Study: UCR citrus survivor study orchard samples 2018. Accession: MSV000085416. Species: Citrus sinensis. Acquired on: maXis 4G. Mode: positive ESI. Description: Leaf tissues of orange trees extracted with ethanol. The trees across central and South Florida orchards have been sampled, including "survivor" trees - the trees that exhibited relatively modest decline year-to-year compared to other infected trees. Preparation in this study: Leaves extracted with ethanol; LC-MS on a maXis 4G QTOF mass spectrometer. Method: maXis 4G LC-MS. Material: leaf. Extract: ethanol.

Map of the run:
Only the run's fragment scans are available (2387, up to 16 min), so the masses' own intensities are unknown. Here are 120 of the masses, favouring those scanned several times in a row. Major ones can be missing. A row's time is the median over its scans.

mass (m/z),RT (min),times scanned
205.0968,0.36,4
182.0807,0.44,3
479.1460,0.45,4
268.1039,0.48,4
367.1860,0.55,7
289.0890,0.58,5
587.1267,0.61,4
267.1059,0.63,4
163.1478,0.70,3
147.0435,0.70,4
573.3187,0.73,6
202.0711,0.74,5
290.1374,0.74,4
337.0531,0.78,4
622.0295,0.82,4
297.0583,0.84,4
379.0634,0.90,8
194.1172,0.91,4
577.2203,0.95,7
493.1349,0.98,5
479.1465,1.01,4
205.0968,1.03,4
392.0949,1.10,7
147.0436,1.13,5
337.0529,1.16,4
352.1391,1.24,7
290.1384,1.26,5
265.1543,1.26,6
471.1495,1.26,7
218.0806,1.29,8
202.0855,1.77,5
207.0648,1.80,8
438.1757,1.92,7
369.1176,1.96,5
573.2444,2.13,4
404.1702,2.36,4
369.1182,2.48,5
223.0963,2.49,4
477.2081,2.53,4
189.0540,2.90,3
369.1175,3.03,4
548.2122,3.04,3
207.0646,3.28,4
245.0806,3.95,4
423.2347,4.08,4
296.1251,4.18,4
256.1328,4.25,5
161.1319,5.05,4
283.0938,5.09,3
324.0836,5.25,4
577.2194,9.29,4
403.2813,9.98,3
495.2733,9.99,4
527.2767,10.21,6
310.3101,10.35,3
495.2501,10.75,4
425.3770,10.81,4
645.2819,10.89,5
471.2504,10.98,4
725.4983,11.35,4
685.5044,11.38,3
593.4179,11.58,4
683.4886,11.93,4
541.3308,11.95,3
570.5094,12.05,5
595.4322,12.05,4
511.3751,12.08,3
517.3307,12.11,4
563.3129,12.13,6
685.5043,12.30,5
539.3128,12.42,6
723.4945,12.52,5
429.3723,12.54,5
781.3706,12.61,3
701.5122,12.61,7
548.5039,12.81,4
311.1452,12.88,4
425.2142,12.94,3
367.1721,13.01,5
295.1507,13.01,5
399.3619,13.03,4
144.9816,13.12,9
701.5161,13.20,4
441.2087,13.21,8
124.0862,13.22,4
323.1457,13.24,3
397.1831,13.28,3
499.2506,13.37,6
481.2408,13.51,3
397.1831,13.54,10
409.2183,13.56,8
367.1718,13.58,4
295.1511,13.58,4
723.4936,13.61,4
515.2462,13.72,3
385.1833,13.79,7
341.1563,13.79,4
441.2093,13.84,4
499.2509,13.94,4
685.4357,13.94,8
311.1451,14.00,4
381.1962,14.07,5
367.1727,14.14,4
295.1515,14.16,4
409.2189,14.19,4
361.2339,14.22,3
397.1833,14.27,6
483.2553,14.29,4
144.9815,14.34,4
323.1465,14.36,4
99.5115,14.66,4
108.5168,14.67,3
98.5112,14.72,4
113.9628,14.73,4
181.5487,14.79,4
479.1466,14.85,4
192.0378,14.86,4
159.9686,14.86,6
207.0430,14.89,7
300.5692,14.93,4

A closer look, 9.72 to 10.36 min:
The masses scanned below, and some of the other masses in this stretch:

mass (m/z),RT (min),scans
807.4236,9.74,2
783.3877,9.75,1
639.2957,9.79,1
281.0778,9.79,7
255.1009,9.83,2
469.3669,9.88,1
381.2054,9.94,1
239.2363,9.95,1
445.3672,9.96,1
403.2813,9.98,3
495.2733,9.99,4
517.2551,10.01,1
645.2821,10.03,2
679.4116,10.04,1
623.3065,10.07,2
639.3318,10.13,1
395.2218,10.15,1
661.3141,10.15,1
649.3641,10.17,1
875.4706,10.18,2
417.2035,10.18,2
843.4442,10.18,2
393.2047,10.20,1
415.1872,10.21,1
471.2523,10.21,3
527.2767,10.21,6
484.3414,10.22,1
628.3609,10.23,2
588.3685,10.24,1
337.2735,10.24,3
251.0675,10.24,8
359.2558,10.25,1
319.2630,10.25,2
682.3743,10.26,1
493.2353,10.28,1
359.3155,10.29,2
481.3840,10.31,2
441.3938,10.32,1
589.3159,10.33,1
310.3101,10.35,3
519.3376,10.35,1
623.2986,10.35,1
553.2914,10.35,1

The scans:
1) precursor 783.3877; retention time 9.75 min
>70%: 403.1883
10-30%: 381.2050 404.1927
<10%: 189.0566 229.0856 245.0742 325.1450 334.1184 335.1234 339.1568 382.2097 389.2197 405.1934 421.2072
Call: Best ion formula, uncertain: C48H56NaO8+.
Fragment ions: 403.1883: C26H27O4+ | 381.2050: C24H29O4+ | 229.0856: C14H13O3+

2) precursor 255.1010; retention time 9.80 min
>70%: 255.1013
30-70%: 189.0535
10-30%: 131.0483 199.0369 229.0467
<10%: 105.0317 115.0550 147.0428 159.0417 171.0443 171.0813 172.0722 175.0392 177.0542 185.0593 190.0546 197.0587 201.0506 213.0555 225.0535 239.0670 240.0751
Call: [M+H]+ of C16H14O3; best candidate, uncertain: 3-(alpha,alpha-dimethylallyl)psoralen, C=CC(C)(C)c1cc2cc3ccoc3cc2oc1=O. A better scan would help confirm this.
Ranked candidates for C16H14O3 [M+H]+: 3-(alpha,alpha-dimethylallyl)psoralen, C=CC(C)(C)c1cc2cc3ccoc3cc2oc1=O: 54% | other: 46%
Fragment ions: 255.1013: C16H15O3+ (precursor) | 225.0535: C14H9O3+ (loss of C2H6) | 199.0369: C12H7O3+ (loss of C4H8) | 197.0587: C13H9O2+ (loss of C3H6O) | 189.0535: C11H9O3+ (loss of C5H6) | 185.0593: C12H9O2+ (loss of C4H6O) | 177.0542: C10H9O3+ (loss of C6H6) | 147.0428: C9H7O2+ | 131.0483: C9H7O+

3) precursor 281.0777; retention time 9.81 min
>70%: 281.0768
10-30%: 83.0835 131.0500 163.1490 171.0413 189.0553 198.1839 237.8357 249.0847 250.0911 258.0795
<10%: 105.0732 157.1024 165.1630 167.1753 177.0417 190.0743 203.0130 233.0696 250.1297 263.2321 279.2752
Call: Best ion formula, uncertain: C15H14NaO4+. A better scan would help confirm this.

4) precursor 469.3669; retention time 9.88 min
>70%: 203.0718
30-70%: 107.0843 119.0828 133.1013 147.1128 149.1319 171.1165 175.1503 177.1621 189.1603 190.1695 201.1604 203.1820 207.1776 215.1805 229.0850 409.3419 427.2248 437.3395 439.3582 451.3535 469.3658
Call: Ion formula C31H49O3+; adduct and structure open.

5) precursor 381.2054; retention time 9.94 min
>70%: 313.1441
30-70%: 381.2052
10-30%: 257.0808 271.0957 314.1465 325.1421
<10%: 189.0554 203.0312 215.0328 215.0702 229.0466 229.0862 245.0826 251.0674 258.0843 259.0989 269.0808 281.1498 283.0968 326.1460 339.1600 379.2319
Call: Ion formula C24H29O4+; adduct and structure open. A better scan would help confirm this.

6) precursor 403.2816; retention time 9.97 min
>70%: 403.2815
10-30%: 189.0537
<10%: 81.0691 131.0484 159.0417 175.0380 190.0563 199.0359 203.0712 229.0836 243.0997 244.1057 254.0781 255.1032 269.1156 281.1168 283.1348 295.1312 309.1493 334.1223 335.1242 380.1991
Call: Best ion formula, uncertain: C23H40NaO4+. This ion alone may not settle the call.

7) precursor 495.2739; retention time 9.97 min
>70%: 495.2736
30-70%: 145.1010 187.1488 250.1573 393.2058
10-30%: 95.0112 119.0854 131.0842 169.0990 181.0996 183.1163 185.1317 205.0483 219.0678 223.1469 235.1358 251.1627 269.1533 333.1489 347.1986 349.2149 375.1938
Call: Best ion formula, uncertain: C30H39O6+.

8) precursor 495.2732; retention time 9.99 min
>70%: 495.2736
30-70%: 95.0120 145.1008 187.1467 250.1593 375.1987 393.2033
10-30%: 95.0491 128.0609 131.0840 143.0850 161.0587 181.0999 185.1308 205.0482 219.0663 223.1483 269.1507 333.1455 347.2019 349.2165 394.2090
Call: Best ion formula, uncertain: C30H39O6+. A better scan would help confirm this.

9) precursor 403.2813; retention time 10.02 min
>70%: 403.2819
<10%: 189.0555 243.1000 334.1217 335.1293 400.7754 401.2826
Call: Best ion formula, uncertain: C23H40NaO4+. This ion alone may not settle the call.

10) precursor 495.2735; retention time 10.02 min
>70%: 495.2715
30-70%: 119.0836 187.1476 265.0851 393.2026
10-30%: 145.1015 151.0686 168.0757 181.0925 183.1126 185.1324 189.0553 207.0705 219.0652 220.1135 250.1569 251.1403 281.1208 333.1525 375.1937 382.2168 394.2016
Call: Best ion formula, uncertain: C30H39O6+. A better scan would help confirm this.

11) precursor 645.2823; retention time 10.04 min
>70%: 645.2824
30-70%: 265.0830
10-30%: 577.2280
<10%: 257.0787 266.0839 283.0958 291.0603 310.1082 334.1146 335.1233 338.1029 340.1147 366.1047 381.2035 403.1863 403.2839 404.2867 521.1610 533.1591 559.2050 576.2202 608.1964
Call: No annotation.

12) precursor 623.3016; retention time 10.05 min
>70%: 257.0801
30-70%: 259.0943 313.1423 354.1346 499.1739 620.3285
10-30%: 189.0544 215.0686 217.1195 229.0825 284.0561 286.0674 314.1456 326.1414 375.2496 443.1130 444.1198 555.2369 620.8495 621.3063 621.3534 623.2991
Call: Neutral losses: C5H8 to 555.2369.

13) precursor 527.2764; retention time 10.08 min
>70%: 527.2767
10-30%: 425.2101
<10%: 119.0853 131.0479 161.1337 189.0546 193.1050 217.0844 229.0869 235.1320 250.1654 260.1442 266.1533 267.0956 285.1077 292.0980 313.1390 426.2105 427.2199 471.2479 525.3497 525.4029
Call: Small ions: 119.0853 C9H11+.

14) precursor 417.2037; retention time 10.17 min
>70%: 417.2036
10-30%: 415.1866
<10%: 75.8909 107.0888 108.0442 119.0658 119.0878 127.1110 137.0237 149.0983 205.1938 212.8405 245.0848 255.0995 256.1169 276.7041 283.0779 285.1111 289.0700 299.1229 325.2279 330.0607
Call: Best ion formula, uncertain: C25H30NaO4+. This ion alone may not settle the call.

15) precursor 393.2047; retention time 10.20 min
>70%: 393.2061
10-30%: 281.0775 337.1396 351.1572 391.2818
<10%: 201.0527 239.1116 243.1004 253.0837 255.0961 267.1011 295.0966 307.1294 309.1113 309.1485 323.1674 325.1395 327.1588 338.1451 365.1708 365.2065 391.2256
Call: Likely formula C25H28O4 ([M+H]+, ion C25H29O4+).

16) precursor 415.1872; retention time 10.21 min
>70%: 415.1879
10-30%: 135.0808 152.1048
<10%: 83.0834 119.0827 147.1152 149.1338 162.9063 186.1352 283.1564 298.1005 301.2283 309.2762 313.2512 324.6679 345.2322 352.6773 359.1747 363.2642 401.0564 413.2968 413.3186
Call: Elutes with scan 15, and together they fit one molecule, C25H28O4, as [M+H]+ there and [M+Na]+ here. So this ion is probably C25H28NaO4+.

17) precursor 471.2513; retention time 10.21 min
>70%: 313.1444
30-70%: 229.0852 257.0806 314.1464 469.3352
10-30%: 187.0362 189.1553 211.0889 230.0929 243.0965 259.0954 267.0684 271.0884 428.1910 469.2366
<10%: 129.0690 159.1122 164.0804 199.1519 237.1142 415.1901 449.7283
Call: Small ions: 164.0804 C8H10N3O+, 159.1122 C7H15N2O2+, 129.0690 C10H9+.

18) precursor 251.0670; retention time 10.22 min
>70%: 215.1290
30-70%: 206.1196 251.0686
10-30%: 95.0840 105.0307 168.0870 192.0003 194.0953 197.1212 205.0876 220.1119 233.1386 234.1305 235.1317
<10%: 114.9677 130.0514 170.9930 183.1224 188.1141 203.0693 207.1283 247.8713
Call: Unassigned.

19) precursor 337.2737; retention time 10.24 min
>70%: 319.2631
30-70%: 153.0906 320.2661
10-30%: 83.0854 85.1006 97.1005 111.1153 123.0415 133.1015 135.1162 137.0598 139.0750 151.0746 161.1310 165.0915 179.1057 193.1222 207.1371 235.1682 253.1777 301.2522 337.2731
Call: Likely formula C21H36O3 ([M+H]+, ion C21H37O3+).
Fragment ions: 337.2731: C21H37O3+ (precursor) | 253.1777: C15H25O3+ (loss of C6H12) | 235.1682: C15H23O2+ | 207.1371: C13H19O2+ | 193.1222: C12H17O2+ | 179.1057: C11H15O2+ | 161.1310: C12H17+ | 153.0906: C9H13O2+ | 151.0746: C9H11O2+ | 139.0750: C8H11O2+ | 137.0598: C8H9O2+ | 135.1162: C10H15+ | 111.1153: C8H15+ | 97.1005: C7H13+ | 85.1006: C6H13+ | 83.0854: C6H11+

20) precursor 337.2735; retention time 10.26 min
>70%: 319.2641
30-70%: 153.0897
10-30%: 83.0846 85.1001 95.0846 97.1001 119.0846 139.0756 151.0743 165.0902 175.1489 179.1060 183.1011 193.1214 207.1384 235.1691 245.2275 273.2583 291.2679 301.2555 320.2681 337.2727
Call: Likely formula C21H36O3 ([M+H]+, ion C21H37O3+).
Fragment ions: 337.2727: C21H37O3+ (precursor) | 193.1214: C12H17O2+ | 183.1011: C10H15O3+ | 179.1060: C11H15O2+ | 165.0902: C10H13O2+ | 153.0897: C9H13O2+ | 151.0743: C9H11O2+ | 139.0756: C8H11O2+ | 119.0846: C9H11+ | 97.1001: C7H13+ | 95.0846: C7H11+ | 85.1001: C6H13+ | 83.0846: C6H11+

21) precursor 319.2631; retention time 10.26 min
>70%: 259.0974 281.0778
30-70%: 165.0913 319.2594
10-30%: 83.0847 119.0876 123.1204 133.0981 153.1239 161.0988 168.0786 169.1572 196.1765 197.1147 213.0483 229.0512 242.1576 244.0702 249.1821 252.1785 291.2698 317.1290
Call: Appears at about the same time as scan 19, and the two masses fit one molecule, C21H36O3, as [M+H]+ there and [M+H-H2O]+ here. That would make the ion C21H35O2+.

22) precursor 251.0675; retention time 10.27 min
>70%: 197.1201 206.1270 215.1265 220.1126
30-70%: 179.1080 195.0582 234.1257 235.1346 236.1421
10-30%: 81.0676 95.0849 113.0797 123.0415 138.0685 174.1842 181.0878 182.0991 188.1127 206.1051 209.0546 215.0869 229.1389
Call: Small ions: 95.0849 C7H11+.

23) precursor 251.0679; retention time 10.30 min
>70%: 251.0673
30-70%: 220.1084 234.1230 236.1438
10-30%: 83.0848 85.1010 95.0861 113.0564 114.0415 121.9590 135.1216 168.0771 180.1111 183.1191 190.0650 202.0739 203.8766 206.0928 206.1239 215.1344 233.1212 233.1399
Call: Small ions: 85.1010 C6H13+, 83.0848 C6H11+.

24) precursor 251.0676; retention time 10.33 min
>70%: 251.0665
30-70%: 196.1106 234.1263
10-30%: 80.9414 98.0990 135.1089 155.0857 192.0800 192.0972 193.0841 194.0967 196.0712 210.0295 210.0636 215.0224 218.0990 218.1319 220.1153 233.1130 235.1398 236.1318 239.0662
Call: Ion formula C14H12NaO3+; adduct and structure open. This ion alone may not settle the call. Much of the strong signal is not assigned to this ion.

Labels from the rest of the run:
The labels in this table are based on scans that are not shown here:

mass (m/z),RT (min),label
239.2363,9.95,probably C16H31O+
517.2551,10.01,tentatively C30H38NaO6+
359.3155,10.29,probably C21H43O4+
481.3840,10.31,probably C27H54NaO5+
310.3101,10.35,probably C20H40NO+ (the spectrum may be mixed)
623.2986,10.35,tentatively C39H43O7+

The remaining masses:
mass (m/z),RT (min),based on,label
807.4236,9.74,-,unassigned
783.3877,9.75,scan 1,tentatively C48H56NaO8+
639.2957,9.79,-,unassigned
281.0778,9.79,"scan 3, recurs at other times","tentatively C15H14NaO4+ (perhaps background, or a peak's tail)"
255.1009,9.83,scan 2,"tentatively 3-(alpha,alpha-dimethylallyl)psoralen, C16H14O3 [M+H]+"
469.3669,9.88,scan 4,probably C31H49O3+
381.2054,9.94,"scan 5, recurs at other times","probably C24H29O4+ (perhaps background, or a peak's tail)"
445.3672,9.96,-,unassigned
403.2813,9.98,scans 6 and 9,tentatively C23H40NaO4+
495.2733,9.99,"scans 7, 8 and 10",tentatively C30H39O6+
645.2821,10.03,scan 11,unassigned
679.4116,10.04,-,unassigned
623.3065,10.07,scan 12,unassigned
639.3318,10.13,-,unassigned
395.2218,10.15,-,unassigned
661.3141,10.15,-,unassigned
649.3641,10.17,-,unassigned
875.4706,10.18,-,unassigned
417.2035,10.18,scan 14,tentatively C25H30NaO4+
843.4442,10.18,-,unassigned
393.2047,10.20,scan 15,probably C25H28O4 [M+H]+
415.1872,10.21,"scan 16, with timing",probably [M+Na]+ of the molecule that gives 393.2047 (C25H28O4)
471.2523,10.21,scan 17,unassigned
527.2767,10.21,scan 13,unassigned
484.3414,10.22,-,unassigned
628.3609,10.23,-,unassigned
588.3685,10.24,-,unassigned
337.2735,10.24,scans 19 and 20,probably C21H36O3 [M+H]+
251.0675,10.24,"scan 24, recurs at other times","probably C14H12NaO3+ (the spectrum may be mixed) (perhaps background, or a peak's tail)"
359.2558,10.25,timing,probably [M+Na]+ of the molecule that gives 337.2735 (C21H36O3)
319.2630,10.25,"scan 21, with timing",probably [M+H-H2O]+ of the molecule that gives 337.2735 (C21H36O3)
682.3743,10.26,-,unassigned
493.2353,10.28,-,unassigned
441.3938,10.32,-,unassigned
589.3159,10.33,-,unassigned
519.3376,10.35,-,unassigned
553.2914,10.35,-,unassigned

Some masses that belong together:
- At 10.20 min, 2 masses probably come from one molecule, C25H28O4: 393.2047 [M+H]+ and 415.1872 [M+Na]+.
- At 10.24 min, 3 masses probably come from one molecule, C21H36O3: 337.2735 [M+H]+, 359.2558 [M+Na]+ and 319.2630 [M+H-H2O]+.